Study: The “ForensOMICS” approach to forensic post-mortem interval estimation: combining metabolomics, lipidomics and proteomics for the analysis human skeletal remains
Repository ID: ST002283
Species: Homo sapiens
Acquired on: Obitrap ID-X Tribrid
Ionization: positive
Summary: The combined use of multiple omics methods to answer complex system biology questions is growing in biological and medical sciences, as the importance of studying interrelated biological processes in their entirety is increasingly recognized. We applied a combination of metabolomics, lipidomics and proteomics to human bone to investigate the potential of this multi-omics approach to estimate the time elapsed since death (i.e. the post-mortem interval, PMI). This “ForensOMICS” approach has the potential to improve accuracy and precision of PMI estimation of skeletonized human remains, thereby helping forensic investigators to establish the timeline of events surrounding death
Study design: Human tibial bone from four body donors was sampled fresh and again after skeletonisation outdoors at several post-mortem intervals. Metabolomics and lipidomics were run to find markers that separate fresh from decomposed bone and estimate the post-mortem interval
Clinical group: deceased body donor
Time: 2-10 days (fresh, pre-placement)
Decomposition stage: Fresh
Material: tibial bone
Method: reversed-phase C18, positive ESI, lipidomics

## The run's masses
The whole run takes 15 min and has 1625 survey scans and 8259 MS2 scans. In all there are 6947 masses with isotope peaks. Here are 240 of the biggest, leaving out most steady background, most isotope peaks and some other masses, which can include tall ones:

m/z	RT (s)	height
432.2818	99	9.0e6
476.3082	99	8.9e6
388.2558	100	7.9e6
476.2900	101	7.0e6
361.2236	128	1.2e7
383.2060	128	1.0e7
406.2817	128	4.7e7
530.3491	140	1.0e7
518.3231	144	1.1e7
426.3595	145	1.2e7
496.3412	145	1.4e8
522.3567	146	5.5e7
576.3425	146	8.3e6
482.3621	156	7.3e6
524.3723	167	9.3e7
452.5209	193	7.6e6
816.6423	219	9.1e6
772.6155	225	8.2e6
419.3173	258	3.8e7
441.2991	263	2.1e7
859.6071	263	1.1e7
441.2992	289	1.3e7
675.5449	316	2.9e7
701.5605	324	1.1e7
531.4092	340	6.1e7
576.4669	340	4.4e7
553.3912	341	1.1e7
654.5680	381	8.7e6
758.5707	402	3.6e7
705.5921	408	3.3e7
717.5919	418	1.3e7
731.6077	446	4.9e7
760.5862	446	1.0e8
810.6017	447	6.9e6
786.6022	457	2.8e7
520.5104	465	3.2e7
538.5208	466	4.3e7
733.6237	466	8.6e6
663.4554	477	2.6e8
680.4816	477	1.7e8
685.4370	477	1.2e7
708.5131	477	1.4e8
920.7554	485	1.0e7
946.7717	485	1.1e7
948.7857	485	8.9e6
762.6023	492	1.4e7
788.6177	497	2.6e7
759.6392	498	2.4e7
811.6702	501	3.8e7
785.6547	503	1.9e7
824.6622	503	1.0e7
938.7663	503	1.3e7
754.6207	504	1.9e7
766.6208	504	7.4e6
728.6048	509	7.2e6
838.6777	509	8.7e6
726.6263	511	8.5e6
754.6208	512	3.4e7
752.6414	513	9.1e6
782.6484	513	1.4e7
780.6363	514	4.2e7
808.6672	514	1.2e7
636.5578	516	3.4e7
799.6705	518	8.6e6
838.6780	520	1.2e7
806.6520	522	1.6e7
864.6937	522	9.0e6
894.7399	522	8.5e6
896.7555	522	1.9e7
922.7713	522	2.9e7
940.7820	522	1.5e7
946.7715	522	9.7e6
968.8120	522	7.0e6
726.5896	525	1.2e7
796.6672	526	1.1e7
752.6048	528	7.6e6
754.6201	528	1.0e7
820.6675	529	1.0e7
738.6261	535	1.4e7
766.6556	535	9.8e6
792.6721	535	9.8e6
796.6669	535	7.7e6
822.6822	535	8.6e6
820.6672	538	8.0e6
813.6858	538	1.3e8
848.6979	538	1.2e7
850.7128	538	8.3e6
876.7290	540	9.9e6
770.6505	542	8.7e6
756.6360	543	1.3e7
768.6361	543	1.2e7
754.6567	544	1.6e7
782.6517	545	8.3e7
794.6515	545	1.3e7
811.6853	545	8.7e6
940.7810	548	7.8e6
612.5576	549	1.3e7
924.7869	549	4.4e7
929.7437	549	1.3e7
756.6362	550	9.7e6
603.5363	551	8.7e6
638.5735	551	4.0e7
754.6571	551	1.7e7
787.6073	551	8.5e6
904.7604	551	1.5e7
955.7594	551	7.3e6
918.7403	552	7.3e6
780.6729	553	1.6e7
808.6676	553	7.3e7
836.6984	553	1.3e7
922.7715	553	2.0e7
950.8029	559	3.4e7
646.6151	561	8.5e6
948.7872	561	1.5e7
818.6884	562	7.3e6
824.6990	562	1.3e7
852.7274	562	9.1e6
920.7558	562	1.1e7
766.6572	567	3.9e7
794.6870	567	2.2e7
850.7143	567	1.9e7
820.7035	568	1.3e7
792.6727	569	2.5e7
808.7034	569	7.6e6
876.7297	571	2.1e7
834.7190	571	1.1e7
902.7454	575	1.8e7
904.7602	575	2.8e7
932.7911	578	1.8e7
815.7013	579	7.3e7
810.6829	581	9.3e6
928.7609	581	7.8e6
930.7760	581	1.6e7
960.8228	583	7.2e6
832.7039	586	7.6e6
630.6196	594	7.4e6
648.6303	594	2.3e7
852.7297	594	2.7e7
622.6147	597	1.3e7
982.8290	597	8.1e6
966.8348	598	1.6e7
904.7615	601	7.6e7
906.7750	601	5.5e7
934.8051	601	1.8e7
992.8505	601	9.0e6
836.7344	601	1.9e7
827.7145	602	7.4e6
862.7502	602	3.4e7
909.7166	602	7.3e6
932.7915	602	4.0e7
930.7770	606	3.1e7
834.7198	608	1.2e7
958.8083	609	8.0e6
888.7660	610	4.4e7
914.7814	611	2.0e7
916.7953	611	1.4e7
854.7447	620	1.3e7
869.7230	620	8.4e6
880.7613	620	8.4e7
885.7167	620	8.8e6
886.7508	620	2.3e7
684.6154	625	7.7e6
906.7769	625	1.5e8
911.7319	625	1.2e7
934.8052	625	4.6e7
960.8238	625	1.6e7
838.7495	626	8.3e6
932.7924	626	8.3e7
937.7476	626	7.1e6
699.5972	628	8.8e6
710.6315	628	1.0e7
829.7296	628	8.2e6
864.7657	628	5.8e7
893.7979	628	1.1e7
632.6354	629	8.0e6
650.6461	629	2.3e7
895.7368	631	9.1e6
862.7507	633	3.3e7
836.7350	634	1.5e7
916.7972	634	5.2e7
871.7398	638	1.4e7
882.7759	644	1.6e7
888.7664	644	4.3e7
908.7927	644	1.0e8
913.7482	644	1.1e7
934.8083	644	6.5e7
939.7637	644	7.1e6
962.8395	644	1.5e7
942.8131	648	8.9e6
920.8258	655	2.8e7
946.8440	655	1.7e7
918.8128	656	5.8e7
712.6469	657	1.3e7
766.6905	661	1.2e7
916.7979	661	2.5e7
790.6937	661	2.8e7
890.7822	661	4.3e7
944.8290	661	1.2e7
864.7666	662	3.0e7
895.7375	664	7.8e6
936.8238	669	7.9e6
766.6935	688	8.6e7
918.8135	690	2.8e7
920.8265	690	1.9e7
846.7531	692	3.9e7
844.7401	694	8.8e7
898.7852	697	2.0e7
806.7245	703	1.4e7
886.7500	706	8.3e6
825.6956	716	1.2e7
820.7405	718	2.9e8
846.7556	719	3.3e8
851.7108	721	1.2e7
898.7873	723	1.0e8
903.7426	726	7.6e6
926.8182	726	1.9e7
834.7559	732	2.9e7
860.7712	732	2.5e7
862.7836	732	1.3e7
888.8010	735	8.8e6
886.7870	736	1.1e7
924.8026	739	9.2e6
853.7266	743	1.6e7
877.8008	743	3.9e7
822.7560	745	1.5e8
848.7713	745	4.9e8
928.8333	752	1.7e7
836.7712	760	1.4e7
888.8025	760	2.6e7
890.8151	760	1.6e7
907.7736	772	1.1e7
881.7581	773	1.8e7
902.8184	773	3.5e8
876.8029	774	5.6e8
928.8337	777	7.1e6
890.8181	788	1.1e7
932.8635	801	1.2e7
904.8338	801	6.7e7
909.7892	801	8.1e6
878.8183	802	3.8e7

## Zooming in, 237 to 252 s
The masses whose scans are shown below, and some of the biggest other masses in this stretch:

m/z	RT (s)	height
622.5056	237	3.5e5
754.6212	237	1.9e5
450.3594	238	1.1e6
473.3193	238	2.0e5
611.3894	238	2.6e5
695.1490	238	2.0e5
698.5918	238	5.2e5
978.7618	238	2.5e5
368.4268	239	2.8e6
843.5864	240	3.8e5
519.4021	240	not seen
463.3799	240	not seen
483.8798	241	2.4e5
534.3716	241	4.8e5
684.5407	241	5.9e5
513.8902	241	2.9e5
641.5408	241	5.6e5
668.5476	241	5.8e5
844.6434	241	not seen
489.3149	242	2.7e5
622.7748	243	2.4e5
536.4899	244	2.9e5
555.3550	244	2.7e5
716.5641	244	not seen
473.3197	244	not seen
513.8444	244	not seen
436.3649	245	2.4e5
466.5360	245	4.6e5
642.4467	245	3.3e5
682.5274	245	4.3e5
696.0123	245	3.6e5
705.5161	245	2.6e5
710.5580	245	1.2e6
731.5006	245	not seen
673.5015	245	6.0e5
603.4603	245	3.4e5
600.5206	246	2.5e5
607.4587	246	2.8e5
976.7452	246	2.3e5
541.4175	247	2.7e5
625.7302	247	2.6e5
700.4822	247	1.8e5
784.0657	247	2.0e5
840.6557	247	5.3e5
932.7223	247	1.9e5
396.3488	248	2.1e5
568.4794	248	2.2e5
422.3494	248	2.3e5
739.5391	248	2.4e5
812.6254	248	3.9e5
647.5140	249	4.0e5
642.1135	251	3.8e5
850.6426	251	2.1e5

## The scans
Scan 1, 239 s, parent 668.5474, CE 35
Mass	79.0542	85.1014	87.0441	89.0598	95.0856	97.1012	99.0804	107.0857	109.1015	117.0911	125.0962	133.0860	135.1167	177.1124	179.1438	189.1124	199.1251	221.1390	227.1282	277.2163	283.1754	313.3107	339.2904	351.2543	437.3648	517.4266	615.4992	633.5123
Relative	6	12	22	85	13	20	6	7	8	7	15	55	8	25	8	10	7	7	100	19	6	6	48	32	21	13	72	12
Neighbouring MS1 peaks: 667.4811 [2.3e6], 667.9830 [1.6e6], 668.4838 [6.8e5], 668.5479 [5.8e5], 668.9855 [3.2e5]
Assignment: Ion formula probably C39H74NO7+. The spectrum may be mixed.
Peak formulas, by exact mass:
  m/z 79.0542 C6H7+
  m/z 85.1014 C6H13+
  m/z 87.0441 C4H7O2+
  m/z 95.0856 C7H11+
  m/z 97.1012 C7H13+
  m/z 99.0804 C6H11O+
  m/z 107.0857 C8H11+
  m/z 109.1015 C8H13+
  m/z 117.0911 C6H13O2+
  m/z 125.0962 C8H13O+
  m/z 135.1167 C10H15+
  m/z 179.1438 C12H19O+
  m/z 189.1124 C9H17O4+
  m/z 227.1282 C12H19O4+
  m/z 277.2163 C18H29O2+
  m/z 283.1754 C12H27O7+
  m/z 313.3107 C20H41O2+
  m/z 339.2904 C21H39O3+
  m/z 351.2543 C21H35O4+
  m/z 615.4992 C39H67O5+

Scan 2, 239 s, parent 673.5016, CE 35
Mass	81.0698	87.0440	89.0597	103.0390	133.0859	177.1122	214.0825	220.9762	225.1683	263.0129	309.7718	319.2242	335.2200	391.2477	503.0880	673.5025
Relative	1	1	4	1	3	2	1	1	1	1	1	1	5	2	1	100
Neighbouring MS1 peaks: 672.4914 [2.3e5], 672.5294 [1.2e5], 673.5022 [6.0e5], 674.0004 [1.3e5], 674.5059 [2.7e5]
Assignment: Ion formula probably C39H70NaO7+.
Peak formulas, by exact mass:
  m/z 81.0698 C6H9+
  m/z 87.0440 C4H7O2+
  m/z 103.0390 C4H7O3+
  m/z 319.2242 C18H32NaO3+
  m/z 335.2200 C18H32NaO4+
  m/z 391.2477 C23H35O5+
  m/z 673.5025 C39H70NaO7+ (precursor)

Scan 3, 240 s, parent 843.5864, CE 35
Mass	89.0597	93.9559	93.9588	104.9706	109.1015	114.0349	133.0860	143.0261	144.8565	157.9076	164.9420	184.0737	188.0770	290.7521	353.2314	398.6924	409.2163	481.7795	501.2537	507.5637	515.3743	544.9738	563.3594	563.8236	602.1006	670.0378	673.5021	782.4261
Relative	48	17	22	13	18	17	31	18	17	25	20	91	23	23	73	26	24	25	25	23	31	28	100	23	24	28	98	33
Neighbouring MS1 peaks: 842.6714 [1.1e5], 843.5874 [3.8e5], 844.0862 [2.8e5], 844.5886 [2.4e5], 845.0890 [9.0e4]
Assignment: Low-mass fragments fit 109.1015 C8H13+, 89.0597 C4H9O2+. No formula scored well. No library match.

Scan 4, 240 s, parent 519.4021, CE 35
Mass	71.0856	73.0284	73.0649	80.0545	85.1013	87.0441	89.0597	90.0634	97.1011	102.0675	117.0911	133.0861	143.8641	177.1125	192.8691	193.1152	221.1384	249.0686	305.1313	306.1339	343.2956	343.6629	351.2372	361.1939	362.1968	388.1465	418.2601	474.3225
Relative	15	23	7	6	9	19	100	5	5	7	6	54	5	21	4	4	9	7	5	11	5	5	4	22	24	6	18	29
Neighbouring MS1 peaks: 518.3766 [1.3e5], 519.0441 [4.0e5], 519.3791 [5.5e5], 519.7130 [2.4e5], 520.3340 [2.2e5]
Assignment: Low-mass fragments fit 117.0911 C6H13O2+, 97.1011 C7H13+, 89.0597 C4H9O2+, 87.0441 C4H7O2+, 85.1013 C6H13+, 73.0649 C4H9O+, 73.0284 C3H5O2+, 71.0856 C5H11+. No formula scored well. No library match.

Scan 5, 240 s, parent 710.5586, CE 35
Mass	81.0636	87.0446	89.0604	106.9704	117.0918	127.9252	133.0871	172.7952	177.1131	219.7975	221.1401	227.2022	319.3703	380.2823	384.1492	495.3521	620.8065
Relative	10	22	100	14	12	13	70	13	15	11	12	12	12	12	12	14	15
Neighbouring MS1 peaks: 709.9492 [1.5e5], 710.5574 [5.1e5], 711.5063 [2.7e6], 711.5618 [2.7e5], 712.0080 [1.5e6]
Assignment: Ion formula probably C41H76NO8+. This scan alone may not settle the call.

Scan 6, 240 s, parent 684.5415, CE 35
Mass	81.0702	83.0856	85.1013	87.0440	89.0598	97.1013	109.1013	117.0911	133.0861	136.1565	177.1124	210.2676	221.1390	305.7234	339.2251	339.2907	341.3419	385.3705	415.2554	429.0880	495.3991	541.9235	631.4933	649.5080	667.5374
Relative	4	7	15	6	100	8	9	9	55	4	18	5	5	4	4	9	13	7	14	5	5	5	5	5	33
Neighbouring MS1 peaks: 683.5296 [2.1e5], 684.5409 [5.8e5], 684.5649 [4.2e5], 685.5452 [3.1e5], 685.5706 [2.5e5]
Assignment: Ion formula probably C39H74NO8+. This scan alone may not settle the call.
Peak formulas, by exact mass:
  m/z 81.0702 C6H9+
  m/z 83.0856 C6H11+
  m/z 85.1013 C6H13+
  m/z 87.0440 C4H7O2+
  m/z 97.1013 C7H13+
  m/z 109.1013 C8H13+
  m/z 117.0911 C6H13O2+
  m/z 339.2907 C21H39O3+
  m/z 341.3419 C22H45O2+
  m/z 415.2554 C21H37NO7+•
  m/z 631.4933 C39H67O6+
  m/z 667.5374 C39H73NO7+•

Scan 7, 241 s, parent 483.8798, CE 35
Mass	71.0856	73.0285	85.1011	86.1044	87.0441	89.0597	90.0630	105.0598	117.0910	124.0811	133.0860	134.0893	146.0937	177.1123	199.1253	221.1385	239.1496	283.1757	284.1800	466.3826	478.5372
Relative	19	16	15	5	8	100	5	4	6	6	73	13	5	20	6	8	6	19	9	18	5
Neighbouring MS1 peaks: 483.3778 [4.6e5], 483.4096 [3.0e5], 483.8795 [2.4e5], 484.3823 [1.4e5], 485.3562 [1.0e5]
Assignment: Low-mass fragments fit 117.0910 C6H13O2+, 89.0597 C4H9O2+, 87.0441 C4H7O2+, 85.1011 C6H13+, 73.0285 C3H5O2+, 71.0856 C5H11+. No formula scored well. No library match. The spectrum may be mixed.

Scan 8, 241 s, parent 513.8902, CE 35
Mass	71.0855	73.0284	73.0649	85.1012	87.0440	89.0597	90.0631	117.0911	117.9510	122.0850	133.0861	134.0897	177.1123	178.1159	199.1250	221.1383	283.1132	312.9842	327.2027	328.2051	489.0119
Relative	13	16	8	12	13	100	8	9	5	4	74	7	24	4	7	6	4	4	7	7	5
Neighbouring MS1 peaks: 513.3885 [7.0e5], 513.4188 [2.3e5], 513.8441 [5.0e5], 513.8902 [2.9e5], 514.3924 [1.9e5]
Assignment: Low-mass fragments fit 117.0911 C6H13O2+, 89.0597 C4H9O2+, 87.0440 C4H7O2+, 85.1012 C6H13+, 73.0649 C4H9O+, 73.0284 C3H5O2+, 71.0855 C5H11+. No formula scored well. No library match. The spectrum may be mixed.

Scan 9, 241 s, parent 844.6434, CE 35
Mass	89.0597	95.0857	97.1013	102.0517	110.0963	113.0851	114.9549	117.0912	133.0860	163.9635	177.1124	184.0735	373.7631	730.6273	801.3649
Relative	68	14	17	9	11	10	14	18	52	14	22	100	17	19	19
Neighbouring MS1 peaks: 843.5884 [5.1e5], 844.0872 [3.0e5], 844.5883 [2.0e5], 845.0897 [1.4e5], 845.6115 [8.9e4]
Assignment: Low-mass fragments fit 117.0912 C6H13O2+, 110.0963 C7H12N+, 97.1013 C7H13+, 95.0857 C7H11+, 89.0597 C4H9O2+. No formula scored well. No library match.

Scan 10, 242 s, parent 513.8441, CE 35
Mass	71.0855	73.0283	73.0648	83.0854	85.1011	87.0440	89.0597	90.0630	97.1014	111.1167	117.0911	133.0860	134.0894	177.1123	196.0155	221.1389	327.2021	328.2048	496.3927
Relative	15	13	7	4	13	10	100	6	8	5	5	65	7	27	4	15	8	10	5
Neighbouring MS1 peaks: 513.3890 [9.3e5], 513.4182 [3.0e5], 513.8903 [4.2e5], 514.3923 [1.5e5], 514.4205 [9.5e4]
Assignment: Low-mass fragments fit 117.0911 C6H13O2+, 111.1167 C8H15+, 97.1014 C7H13+, 89.0597 C4H9O2+, 87.0440 C4H7O2+, 85.1011 C6H13+, 73.0648 C4H9O+, 73.0283 C3H5O2+, 71.0855 C5H11+. No formula scored well. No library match.

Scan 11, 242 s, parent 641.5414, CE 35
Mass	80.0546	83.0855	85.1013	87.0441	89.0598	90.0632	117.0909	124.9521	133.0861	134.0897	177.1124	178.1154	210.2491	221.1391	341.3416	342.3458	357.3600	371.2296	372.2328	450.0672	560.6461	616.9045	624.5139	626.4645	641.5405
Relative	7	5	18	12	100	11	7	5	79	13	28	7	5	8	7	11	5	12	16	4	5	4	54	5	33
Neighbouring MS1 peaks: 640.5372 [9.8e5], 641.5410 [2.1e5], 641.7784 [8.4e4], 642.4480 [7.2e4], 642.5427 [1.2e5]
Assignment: Ion formula probably C34H74NO9+. The selected precursor is its M+1 isotope peak.

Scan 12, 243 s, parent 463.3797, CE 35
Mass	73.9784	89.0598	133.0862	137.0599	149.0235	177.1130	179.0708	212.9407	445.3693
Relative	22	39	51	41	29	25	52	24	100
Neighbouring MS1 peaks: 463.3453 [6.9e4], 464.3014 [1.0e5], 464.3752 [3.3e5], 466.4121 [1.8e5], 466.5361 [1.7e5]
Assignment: Ion formula probably C29H51O4+. This scan alone may not settle the call.
Structure candidates for C29H50O4 [M+H]+, most likely first:
  Alpha-Tocospiro A, CC(=O)C1(O)C(C)=C(C)C(=O)C12CCC(C)(CCCC(C)CCCC(C)CCCC(C)C)O2 (0.11)
  something else (0.89)
Peak formulas, by exact mass:
  m/z 137.0599 C8H9O2+
  m/z 149.0235 C8H5O3+
  m/z 179.0708 C10H11O3+
  m/z 445.3693 C29H49O3+

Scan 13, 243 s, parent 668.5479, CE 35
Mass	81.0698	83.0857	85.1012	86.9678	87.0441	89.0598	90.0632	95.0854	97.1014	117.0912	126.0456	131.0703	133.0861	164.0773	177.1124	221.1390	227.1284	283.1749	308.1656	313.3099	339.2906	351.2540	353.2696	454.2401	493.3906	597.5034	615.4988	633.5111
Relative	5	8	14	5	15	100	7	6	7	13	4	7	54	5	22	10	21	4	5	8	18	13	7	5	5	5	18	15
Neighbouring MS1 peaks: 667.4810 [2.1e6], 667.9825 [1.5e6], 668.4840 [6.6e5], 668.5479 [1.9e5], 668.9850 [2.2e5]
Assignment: Ion C39H74NO7+, likely [M+NH4]+ of C39H70O7; structure open. The spectrum may be mixed.
Peak formulas, by exact mass:
  m/z 81.0698 C6H9+
  m/z 83.0857 C6H11+
  m/z 85.1012 C6H13+
  m/z 87.0441 C4H7O2+
  m/z 95.0854 C7H11+
  m/z 97.1014 C7H13+
  m/z 117.0912 C6H13O2+
  m/z 131.0703 C6H11O3+
  m/z 227.1284 C12H19O4+
  m/z 283.1749 C12H27O7+
  m/z 313.3099 C20H41O2+
  m/z 339.2906 C21H39O3+
  m/z 351.2540 C21H35O4+
  m/z 353.2696 C21H37O4+
  m/z 493.3906 C30H53O5+
  m/z 615.4988 C39H67O5+
  m/z 633.5111 C39H69O6+

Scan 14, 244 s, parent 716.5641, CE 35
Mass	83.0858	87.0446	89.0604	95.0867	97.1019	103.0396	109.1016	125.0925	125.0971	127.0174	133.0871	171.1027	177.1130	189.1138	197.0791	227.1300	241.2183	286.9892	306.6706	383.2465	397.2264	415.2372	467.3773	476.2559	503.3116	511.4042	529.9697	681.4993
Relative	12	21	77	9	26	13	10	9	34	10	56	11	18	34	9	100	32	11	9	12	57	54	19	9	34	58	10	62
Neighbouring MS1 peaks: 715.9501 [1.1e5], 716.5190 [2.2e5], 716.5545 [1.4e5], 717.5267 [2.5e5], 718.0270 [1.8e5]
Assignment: Low-mass fragments fit 109.1016 C8H13+, 103.0396 C4H7O3+, 97.1019 C7H13+, 89.0604 C4H9O2+, 87.0446 C4H7O2+, 83.0858 C6H11+. No formula scored well. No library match.

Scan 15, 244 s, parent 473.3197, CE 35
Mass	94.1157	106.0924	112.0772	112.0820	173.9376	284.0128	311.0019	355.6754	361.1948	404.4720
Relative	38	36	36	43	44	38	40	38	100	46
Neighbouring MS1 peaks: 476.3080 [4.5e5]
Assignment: Ion formula probably C29H46O3P+. This scan alone may not settle the call.

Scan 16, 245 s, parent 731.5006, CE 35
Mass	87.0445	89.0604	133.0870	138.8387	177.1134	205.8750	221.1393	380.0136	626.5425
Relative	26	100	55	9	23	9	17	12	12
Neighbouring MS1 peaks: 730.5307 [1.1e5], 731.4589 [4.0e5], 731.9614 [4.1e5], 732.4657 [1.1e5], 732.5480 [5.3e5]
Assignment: Low-mass fragments fit 89.0604 C4H9O2+, 87.0445 C4H7O2+. No formula scored well. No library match.

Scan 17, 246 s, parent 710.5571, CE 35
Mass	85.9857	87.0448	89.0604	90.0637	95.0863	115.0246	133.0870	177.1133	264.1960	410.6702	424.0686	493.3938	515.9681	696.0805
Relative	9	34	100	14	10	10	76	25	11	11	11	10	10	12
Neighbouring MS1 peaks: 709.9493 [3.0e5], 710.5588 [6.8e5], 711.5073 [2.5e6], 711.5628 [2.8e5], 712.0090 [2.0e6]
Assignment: Ion formula probably C41H76NO8+. This scan alone may not settle the call. The spectrum may be mixed.

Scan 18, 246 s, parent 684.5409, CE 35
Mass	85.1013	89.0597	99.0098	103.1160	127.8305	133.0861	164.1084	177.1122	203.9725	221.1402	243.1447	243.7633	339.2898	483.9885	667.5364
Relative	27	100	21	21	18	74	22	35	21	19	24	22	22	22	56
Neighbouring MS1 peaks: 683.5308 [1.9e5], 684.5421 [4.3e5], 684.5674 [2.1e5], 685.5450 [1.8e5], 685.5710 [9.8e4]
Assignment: Ion formula probably C39H74NO8+. This scan alone may not settle the call. The spectrum may be mixed.
Peak formulas, by exact mass:
  m/z 85.1013 C6H13+
  m/z 339.2898 C21H39O3+
  m/z 667.5364 C39H73NO7+•

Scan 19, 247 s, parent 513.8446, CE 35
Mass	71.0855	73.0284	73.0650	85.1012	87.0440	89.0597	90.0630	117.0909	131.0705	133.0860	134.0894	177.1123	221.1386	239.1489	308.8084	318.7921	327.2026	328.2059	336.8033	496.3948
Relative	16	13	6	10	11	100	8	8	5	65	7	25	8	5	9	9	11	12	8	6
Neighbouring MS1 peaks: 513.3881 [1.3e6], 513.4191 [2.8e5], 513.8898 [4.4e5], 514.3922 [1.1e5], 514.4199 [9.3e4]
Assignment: Low-mass fragments fit 117.0909 C6H13O2+, 89.0597 C4H9O2+, 87.0440 C4H7O2+, 85.1012 C6H13+, 73.0650 C4H9O+, 73.0284 C3H5O2+, 71.0855 C5H11+. No formula scored well. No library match.

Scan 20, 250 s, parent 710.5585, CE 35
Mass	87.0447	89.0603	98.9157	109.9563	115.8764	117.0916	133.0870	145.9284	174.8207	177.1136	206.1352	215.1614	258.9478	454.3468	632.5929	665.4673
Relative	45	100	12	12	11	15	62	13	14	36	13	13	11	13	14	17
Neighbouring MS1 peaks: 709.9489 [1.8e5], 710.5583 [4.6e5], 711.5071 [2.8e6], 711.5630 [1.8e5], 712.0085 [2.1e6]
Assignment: Ion formula probably C41H76NO8+. This scan alone may not settle the call. The spectrum may be mixed.

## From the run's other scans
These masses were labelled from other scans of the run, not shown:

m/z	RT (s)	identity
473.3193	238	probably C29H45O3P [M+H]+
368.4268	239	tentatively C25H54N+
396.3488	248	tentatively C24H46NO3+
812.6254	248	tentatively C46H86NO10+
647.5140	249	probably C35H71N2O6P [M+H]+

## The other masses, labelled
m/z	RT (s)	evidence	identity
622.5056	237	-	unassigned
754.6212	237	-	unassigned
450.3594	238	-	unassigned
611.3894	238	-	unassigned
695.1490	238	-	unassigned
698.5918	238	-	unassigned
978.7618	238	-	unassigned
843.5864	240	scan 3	unassigned
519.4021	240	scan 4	unassigned
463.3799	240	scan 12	tentatively C29H51O4+ (not in the survey scan, so doubtful)
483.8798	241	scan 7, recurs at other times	unassigned (perhaps background, or a peak's tail)
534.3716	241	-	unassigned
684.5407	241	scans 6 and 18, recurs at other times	tentatively C39H74NO8+ (perhaps background, or a peak's tail)
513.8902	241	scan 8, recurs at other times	unassigned (perhaps background, or a peak's tail)
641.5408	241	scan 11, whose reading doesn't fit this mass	unassigned
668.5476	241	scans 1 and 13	probably C39H70O7 [M+NH4]+ (the spectrum may be mixed)
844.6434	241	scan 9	unassigned
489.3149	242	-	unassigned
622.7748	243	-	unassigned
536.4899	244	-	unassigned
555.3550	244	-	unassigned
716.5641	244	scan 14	unassigned
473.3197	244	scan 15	tentatively C29H46O3P+ (not in the survey scan, so doubtful)
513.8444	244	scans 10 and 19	unassigned
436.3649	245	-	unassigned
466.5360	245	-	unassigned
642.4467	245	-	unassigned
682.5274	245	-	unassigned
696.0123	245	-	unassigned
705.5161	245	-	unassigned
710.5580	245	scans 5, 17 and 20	tentatively C41H76NO8+
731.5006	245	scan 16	unassigned
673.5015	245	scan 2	tentatively C39H70NaO7+
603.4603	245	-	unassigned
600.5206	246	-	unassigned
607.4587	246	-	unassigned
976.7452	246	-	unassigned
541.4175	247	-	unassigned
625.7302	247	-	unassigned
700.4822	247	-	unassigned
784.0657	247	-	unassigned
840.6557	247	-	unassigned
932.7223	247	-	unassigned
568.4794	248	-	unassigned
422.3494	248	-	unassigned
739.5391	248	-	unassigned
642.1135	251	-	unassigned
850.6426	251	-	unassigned